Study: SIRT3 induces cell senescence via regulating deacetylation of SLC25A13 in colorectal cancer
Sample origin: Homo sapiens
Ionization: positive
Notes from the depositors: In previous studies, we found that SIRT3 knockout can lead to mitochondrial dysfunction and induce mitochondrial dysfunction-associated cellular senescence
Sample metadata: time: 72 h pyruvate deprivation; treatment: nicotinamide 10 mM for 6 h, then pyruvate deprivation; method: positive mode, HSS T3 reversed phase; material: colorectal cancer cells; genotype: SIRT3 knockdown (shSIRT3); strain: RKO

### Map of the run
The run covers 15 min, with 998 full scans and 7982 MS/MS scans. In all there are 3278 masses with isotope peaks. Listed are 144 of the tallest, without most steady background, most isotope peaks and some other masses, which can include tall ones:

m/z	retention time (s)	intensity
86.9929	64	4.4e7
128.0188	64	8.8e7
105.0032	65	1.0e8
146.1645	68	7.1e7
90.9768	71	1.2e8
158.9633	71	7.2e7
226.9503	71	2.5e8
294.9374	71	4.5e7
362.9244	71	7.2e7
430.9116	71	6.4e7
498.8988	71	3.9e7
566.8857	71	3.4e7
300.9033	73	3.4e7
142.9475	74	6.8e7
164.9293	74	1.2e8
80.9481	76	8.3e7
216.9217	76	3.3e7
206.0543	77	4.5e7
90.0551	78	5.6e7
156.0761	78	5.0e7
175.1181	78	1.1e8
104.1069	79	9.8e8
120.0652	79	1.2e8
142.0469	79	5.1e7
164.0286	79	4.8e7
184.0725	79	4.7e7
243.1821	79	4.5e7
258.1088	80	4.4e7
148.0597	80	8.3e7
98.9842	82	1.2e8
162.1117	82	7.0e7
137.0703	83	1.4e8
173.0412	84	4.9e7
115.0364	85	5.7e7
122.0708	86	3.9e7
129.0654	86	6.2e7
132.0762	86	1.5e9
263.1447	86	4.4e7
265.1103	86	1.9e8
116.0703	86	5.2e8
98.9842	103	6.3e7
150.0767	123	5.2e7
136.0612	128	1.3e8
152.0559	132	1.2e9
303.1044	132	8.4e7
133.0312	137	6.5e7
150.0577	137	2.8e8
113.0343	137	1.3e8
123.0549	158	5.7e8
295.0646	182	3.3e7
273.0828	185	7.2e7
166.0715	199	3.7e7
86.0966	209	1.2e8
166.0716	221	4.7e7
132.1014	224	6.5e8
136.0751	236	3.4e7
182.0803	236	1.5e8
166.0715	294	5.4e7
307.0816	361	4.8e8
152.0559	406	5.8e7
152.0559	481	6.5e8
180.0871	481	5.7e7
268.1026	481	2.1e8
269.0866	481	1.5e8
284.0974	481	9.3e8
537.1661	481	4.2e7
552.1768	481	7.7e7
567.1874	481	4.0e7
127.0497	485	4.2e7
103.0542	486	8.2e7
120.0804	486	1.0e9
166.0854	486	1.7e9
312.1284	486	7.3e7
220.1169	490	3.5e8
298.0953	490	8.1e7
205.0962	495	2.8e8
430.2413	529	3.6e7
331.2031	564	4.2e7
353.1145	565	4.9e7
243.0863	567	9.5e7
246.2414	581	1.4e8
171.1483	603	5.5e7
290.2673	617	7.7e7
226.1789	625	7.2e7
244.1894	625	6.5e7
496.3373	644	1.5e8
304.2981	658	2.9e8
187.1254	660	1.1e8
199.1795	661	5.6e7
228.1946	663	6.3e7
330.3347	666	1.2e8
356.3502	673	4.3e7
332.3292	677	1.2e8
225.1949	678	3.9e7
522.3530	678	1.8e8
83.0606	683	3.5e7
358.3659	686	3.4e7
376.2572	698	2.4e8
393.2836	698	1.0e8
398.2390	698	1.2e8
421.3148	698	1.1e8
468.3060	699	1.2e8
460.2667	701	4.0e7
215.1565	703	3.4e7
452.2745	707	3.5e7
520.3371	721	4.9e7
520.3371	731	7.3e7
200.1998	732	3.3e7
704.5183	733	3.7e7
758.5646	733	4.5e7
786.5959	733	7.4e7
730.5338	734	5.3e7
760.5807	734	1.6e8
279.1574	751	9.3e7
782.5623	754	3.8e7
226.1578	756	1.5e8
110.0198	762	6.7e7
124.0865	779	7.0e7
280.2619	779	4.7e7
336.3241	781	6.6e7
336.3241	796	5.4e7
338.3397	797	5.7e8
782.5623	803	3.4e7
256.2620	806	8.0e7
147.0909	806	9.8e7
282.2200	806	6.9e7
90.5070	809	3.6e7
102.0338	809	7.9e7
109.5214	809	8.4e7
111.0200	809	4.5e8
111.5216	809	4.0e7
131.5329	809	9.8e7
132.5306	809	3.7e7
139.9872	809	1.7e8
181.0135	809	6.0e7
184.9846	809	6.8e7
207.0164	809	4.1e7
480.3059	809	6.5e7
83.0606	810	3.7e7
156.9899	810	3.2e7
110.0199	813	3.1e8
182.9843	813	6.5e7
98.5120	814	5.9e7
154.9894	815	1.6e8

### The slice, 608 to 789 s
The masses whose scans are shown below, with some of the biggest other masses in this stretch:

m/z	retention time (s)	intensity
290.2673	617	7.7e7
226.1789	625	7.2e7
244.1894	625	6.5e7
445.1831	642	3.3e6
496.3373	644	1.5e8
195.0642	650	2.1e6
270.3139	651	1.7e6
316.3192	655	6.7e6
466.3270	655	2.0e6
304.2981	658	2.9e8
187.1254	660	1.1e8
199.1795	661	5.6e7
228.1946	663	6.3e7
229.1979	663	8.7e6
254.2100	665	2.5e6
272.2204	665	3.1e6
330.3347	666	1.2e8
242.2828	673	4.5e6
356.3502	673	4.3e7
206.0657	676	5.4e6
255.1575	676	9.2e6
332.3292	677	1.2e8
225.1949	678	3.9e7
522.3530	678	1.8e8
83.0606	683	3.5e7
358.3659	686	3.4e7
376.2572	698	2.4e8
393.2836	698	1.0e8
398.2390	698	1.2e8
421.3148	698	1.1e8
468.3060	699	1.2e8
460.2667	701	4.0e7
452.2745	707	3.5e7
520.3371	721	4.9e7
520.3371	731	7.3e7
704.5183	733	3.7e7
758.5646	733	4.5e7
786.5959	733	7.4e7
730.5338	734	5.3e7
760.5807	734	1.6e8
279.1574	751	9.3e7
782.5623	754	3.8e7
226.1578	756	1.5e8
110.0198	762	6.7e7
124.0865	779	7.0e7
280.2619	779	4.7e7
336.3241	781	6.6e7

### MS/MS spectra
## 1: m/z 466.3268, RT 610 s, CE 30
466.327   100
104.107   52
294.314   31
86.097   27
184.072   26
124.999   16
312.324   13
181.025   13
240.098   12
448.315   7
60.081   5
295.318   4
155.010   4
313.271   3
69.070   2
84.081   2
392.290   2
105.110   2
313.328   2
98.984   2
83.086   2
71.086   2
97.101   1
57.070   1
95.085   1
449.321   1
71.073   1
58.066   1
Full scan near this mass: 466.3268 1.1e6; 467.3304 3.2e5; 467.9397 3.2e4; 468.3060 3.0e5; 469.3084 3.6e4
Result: Ion formula C23H49NO6P+; adduct and structure open. Class: Glycerophospholipids.
Peak formulas, by exact mass: 466.327 C23H49NO6P+ (precursor); 294.314 C20H40N+; 240.098 C8H19NO5P+; 184.072 C5H15NO4P+; 181.025 C5H10O5P+; 155.010 C3H8O5P+; 124.999 C2H6O4P+; 104.107 C5H14NO+; 86.097 C5H12N+; 84.081 C5H10N+; 69.070 C5H9+; 60.081 C3H10N+

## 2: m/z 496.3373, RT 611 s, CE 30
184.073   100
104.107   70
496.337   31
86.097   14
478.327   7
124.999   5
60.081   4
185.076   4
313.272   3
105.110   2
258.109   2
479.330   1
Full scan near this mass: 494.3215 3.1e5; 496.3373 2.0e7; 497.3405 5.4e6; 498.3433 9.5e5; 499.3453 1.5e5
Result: lysophosphatidylcholine; LPC 16:0; C24H50NO7P; [M+H]+.
Peak formulas, by exact mass: 496.337 C24H51NO7P+ (precursor); 478.327 C24H49NO6P+ loss of H2O; 184.073 C5H15NO4P+; 124.999 C2H6O4P+; 104.107 C5H14NO+; 86.097 C5H12N+; 60.081 C3H10N+

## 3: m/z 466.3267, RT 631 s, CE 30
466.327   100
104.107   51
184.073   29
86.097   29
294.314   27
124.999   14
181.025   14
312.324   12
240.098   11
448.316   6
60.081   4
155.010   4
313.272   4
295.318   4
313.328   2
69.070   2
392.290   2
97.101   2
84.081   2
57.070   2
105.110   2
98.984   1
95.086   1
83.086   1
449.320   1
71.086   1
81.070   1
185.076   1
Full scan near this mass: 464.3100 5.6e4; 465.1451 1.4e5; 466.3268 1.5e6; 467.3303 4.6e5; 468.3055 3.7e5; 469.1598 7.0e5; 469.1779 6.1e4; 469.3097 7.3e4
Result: Ion formula C23H49NO6P+; adduct and structure open.
Peak formulas, by exact mass: 466.327 C23H49NO6P+ (precursor); 294.314 C20H40N+; 240.098 C8H19NO5P+; 184.073 C5H15NO4P+; 181.025 C5H10O5P+; 155.010 C3H8O5P+; 124.999 C2H6O4P+; 104.107 C5H14NO+; 86.097 C5H12N+; 60.081 C3H10N+

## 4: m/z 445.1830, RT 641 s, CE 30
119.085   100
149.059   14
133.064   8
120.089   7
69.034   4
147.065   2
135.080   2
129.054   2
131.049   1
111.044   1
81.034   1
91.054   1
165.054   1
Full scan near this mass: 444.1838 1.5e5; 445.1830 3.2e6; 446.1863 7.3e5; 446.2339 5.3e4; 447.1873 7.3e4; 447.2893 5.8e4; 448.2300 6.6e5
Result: Ion C24H29O8+, likely [M+H]+ of C24H28O8; structure open.
Peak formulas, by exact mass: 149.059 C9H9O2+; 133.064 C9H9O+; 119.085 C9H11+; 69.034 C4H5O+

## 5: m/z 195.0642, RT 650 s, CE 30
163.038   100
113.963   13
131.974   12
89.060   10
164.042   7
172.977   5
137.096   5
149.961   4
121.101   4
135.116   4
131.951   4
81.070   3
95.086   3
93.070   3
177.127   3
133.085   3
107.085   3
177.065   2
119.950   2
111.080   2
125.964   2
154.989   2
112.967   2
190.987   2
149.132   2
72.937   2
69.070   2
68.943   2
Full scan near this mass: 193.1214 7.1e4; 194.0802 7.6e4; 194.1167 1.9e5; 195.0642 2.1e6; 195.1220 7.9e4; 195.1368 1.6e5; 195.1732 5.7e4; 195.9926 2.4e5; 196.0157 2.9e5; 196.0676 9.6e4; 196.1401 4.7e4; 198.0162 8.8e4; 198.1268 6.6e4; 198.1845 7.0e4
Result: Ion C10H11O4+, likely [M+H]+ of C10H10O4; structure open.
Peak formulas, by exact mass: 163.038 C9H7O3+ loss of CH4O
Ranked candidates for C10H10O4 [M+H]+: Dimethyl phthalate, COC(=O)c1ccccc1C(=O)OC (13%); not listed (87%)

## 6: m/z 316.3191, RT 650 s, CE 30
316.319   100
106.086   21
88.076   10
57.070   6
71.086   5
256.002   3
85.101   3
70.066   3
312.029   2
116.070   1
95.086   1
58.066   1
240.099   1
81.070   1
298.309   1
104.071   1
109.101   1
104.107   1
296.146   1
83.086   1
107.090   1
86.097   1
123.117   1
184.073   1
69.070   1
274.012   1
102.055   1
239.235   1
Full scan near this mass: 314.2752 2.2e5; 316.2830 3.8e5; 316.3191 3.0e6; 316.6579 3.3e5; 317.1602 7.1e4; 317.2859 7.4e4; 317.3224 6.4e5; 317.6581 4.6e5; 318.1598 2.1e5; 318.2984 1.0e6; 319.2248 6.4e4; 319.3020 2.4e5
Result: Ion formula C19H42NO2+; adduct and structure open.
Peak formulas, by exact mass: 316.319 C19H42NO2+ (precursor); 95.086 C7H11+; 85.101 C6H13+; 81.070 C6H9+; 71.086 C5H11+; 57.070 C4H9+

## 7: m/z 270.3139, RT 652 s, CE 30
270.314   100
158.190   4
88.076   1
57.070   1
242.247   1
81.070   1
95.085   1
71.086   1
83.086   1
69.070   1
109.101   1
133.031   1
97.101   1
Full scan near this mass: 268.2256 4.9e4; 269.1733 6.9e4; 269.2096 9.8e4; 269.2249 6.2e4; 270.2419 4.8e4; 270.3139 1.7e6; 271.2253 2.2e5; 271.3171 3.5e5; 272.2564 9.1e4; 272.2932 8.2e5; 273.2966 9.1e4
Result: Ion formula C18H40N+; adduct and structure open. Class: Organonitrogen compounds.
Peak formulas, by exact mass: 270.314 C18H40N+ (precursor); 158.190 C10H24N+; 97.101 C7H13+; 83.086 C6H11+; 71.086 C5H11+; 69.070 C5H9+; 57.070 C4H9+

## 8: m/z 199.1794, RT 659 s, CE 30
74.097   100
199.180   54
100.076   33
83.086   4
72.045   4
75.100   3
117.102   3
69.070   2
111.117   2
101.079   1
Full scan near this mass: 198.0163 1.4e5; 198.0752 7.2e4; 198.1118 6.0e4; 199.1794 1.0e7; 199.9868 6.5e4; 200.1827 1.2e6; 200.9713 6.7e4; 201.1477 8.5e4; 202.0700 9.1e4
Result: Ion C11H23N2O+, likely [M+H]+ of C11H22N2O; structure open.
Peak formulas, by exact mass: 199.180 C11H23N2O+ (precursor); 100.076 C5H10NO+ loss of C6H13N; 83.086 C6H11+; 74.097 C4H12N+
Ranked candidates for C11H22N2O [M+H]+: 3-cyclohexyl-1,1-diethylurea, CCN(CC)C(=O)NC1CCCCC1 (20%); not listed (80%)

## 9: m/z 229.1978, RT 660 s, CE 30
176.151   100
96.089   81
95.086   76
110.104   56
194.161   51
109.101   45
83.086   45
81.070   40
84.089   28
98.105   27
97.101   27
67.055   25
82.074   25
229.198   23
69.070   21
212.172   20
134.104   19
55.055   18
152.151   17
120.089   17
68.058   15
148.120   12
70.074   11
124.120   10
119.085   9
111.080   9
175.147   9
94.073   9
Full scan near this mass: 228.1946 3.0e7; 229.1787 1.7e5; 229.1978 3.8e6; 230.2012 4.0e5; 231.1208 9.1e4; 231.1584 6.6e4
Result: Ion formula C13H26NO2+; adduct and structure open. What was isolated is the M+1 isotope of that ion.

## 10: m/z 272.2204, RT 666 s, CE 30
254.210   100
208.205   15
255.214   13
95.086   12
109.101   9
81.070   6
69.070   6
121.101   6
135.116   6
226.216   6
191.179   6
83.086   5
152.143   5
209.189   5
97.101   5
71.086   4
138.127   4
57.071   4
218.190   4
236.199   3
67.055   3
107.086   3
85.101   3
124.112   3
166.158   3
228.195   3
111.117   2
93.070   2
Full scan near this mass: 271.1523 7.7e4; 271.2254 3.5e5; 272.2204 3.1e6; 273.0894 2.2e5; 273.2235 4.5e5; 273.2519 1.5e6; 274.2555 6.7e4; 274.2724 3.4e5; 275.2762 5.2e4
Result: Ion C15H30NO3+, likely [M+H]+ of C15H29NO3; structure open.
Peak formulas, by exact mass: 254.210 C15H28NO2+ loss of H2O; 226.216 C14H28NO+ loss of CH2O2; 209.189 C14H25O+ loss of CH5NO2; 208.205 C14H26N+ loss of CH2O2 + H2O; 191.179 C14H23+; 152.143 C10H18N+; 135.116 C10H15+; 121.101 C9H13+; 109.101 C8H13+; 97.101 C7H13+; 95.086 C7H11+; 83.086 C6H11+; 81.070 C6H9+; 71.086 C5H11+; 69.070 C5H9+
Ranked candidates for C15H29NO3 [M+H]+: 15-amino-15-oxopentadecanoic acid, NC(=O)CCCCCCCCCCCCCC(=O)O (in silico) (16%); not listed (84%)

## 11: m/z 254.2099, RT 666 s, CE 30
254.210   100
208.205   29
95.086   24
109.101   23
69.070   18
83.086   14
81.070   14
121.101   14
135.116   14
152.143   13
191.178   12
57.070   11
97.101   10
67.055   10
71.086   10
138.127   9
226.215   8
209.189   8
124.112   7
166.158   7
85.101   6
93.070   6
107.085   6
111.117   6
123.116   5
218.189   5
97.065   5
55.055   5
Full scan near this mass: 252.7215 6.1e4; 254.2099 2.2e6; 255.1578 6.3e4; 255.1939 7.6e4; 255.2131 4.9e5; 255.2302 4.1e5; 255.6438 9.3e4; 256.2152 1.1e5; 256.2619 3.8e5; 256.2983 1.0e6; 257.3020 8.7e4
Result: Comes out with scan 10, and together they fit one molecule, C15H29NO3, as [M+H]+ there and [M+H-H2O]+ here. So this ion is probably C15H28NO2+.
Peak formulas, by exact mass: 254.210 C15H28NO2+ (precursor); 218.189 C15H24N+ loss of 2 H2O; 209.189 C14H25O+ loss of CH3NO; 208.205 C14H26N+ loss of CH2O2; 191.178 C14H23+ loss of CH5NO2; 166.158 C11H20N+ loss of C4H8O2; 152.143 C10H18N+; 138.127 C9H16N+; 135.116 C10H15+; 124.112 C8H14N+; 123.116 C9H15+; 121.101 C9H13+; 111.117 C8H15+; 109.101 C8H13+; 107.085 C8H11+; 97.101 C7H13+; 97.065 C6H9O+; 95.086 C7H11+; 93.070 C7H9+; 85.101 C6H13+; 83.086 C6H11+; 81.070 C6H9+; 71.086 C5H11+; 69.070 C5H9+; 67.055 C5H7+; 57.070 C4H9+; 55.055 C4H7+

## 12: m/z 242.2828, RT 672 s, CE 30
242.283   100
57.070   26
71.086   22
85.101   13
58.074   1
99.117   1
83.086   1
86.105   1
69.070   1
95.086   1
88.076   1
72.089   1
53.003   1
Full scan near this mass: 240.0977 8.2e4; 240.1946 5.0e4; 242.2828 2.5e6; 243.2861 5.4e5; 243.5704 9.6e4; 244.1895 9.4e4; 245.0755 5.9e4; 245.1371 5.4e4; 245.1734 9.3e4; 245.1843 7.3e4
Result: Ion formula C16H36N+; adduct and structure open.
Peak formulas, by exact mass: 242.283 C16H36N+ (precursor); 85.101 C6H13+; 71.086 C5H11+; 57.070 C4H9+

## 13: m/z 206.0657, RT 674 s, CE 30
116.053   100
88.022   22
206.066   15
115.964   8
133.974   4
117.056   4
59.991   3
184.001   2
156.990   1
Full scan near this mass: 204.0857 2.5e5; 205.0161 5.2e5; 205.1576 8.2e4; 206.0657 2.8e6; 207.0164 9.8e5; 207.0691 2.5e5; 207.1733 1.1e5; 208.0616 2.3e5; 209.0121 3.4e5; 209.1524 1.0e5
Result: Ion C8H16NOS2+, likely [M+H]+ of C8H15NOS2; structure open.
Peak formulas, by exact mass: 206.066 C8H16NOS2+ (precursor); 116.053 C5H10NS+ loss of C3H6OS; 88.022 C3H6NS+
Ranked candidates for C8H15NOS2 [M+H]+: oxiran-2-ylmethyl N,N-diethylcarbamodithioate, CCN(CC)C(=S)SCC1CO1 (17%); 2-oxopropyl N,N-diethylcarbamodithioate, CCN(CC)C(=S)SCC(C)=O (9%); not listed (74%)

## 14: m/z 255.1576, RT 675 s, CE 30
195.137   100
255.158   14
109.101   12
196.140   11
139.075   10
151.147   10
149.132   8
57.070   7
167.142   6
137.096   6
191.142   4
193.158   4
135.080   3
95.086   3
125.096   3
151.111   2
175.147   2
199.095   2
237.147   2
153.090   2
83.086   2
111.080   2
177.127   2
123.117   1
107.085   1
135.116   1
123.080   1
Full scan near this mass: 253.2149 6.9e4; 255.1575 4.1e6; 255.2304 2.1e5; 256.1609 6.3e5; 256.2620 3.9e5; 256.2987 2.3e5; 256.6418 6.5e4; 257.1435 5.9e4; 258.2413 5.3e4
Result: Ion formula C14H23O4+; adduct and structure open.
Peak formulas, by exact mass: 255.158 C14H23O4+ (precursor); 195.137 C12H19O2+ loss of C2H4O2; 193.158 C13H21O+ loss of CH2O3; 191.142 C13H19O+ loss of CH2O2 + H2O; 167.142 C11H19O+ loss of C3H4O3; 151.147 C11H19+; 149.132 C11H17+; 139.075 C8H11O2+; 137.096 C9H13O+; 109.101 C8H13+; 57.070 C4H9+

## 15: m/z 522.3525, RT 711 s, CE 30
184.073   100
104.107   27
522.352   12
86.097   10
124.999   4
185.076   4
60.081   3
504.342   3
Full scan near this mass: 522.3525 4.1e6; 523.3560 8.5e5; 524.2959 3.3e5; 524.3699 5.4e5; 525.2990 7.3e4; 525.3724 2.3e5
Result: Fragments are those of a lysophosphatidylcholine. Mass fits LPC 18:1, C26H52NO7P, as [M+H]+.
Peak formulas, by exact mass: 522.352 C26H53NO7P+ (precursor); 184.073 C5H15NO4P+; 124.999 C2H6O4P+; 104.107 C5H14NO+; 86.097 C5H12N+

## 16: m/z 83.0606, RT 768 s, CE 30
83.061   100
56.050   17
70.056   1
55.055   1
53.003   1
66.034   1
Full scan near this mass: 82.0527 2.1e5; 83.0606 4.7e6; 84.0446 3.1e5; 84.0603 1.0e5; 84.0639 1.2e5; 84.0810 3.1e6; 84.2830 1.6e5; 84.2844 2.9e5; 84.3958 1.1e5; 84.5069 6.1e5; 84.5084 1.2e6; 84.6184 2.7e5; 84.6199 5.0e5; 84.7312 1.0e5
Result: Ion C4H7N2+, likely [M+H]+ of C4H6N2; structure open.
Peak formulas, by exact mass: 83.061 C4H7N2+ (precursor); 66.034 C4H4N+ loss of NH3; 56.050 C3H6N+ loss of HCN
Ranked candidates for C4H6N2 [M+H]+: Fomepizole, Cc1cn[nH]c1 (23%); 4-methylimidazole, Cc1cnc[nH]1 (6%); 1-Methylimidazole, Cn1ccnc1 (5%); 2-Methylimidazole, Cc1ncc[nH]1 (4%); not listed (62%)

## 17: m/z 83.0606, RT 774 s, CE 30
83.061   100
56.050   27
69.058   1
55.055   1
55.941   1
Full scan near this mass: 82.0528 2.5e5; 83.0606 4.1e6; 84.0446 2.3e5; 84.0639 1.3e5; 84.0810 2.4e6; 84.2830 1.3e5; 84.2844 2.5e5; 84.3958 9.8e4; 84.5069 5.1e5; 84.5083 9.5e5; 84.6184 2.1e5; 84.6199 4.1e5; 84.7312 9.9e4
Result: Ion C4H7N2+, likely [M+H]+ of C4H6N2; structure open.
Peak formulas, by exact mass: 83.061 C4H7N2+ (precursor); 56.050 C3H6N+ loss of HCN
Ranked candidates for C4H6N2 [M+H]+: Fomepizole, Cc1cn[nH]c1 (23%); 4-methylimidazole, Cc1cnc[nH]1 (6%); 1-Methylimidazole, Cn1ccnc1 (5%); 2-Methylimidazole, Cc1ncc[nH]1 (4%); not listed (62%)

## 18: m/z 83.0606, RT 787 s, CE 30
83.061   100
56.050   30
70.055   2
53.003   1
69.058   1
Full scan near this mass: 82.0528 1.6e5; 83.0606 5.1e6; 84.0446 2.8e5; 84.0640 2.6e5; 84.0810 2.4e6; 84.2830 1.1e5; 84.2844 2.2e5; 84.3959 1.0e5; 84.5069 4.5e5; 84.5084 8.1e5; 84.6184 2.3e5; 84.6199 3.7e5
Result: Ion C4H7N2+, likely [M+H]+ of C4H6N2; structure open.
Peak formulas, by exact mass: 83.061 C4H7N2+ (precursor); 56.050 C3H6N+ loss of HCN
Ranked candidates for C4H6N2 [M+H]+: Fomepizole, Cc1cn[nH]c1 (23%); 4-methylimidazole, Cc1cnc[nH]1 (6%); 1-Methylimidazole, Cn1ccnc1 (5%); 2-Methylimidazole, Cc1ncc[nH]1 (4%); not listed (62%)

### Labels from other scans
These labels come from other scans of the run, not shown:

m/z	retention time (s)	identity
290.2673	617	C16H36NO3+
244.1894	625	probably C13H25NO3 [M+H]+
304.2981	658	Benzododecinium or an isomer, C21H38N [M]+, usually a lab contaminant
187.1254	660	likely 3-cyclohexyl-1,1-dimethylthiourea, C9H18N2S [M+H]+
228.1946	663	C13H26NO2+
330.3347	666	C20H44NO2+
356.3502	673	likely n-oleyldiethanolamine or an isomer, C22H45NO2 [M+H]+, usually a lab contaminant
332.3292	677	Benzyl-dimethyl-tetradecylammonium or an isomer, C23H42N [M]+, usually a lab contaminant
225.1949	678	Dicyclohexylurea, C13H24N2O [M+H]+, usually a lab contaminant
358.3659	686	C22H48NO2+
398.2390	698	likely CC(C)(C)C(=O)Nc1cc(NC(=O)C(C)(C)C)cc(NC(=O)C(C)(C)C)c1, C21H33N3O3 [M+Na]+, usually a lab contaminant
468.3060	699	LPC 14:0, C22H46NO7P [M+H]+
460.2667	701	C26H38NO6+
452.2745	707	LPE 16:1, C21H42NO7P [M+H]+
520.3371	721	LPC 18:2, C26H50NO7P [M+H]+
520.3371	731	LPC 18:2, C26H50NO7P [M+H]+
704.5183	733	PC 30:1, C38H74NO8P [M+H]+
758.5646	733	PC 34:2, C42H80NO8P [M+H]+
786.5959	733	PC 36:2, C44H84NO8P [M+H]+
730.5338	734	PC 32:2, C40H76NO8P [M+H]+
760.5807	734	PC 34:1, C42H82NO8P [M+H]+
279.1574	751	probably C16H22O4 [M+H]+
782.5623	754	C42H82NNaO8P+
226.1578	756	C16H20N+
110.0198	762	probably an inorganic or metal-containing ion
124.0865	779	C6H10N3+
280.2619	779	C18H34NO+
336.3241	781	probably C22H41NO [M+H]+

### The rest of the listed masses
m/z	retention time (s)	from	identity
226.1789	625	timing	probably [M+H-H2O]+ of the molecule that gives 244.1894 (C13H25NO3)
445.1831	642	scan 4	probably C24H28O8 [M+H]+
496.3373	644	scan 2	LPC 16:0, C24H50NO7P [M+H]+
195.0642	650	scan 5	probably C10H10O4 [M+H]+
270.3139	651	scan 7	C18H40N+
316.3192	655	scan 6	C19H42NO2+
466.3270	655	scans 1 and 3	C23H49NO6P+
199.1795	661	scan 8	probably C11H22N2O [M+H]+
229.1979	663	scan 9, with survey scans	probably an isotope peak of 228.1946
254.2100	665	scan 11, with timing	probably [M+H-H2O]+ of the molecule that gives 272.2204 (C15H29NO3)
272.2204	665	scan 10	probably C15H29NO3 [M+H]+
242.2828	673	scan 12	C16H36N+
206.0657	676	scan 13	probably C8H15NOS2 [M+H]+
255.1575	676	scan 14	C14H23O4+
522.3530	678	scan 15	LPC 18:1, C26H52NO7P [M+H]+
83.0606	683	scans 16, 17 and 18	probably C4H6N2 [M+H]+
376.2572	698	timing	probably [M+H]+ of the molecule that gives 398.2390 (C21H33N3O3), usually a lab contaminant
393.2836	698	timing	probably [M+NH4]+ of the molecule that gives 398.2390 (C21H33N3O3), usually a lab contaminant
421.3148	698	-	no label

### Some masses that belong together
- At 625 s, 2 masses probably come from one molecule, C13H25NO3: 244.1894 [M+H]+ and 226.1789 [M+H-H2O]+.
- At 665 s, 2 masses probably come from one molecule, C15H29NO3: 272.2204 [M+H]+ and 254.2100 [M+H-H2O]+.
- At 698 s, 3 masses probably come from one molecule, likely CC(C)(C)C(=O)Nc1cc(NC(=O)C(C)(C)C)cc(NC(=O)C(C)(C)C)c1 (C21H33N3O3), usually a lab contaminant: 398.2390 [M+Na]+, 376.2572 [M+H]+ and 393.2836 [M+NH4]+.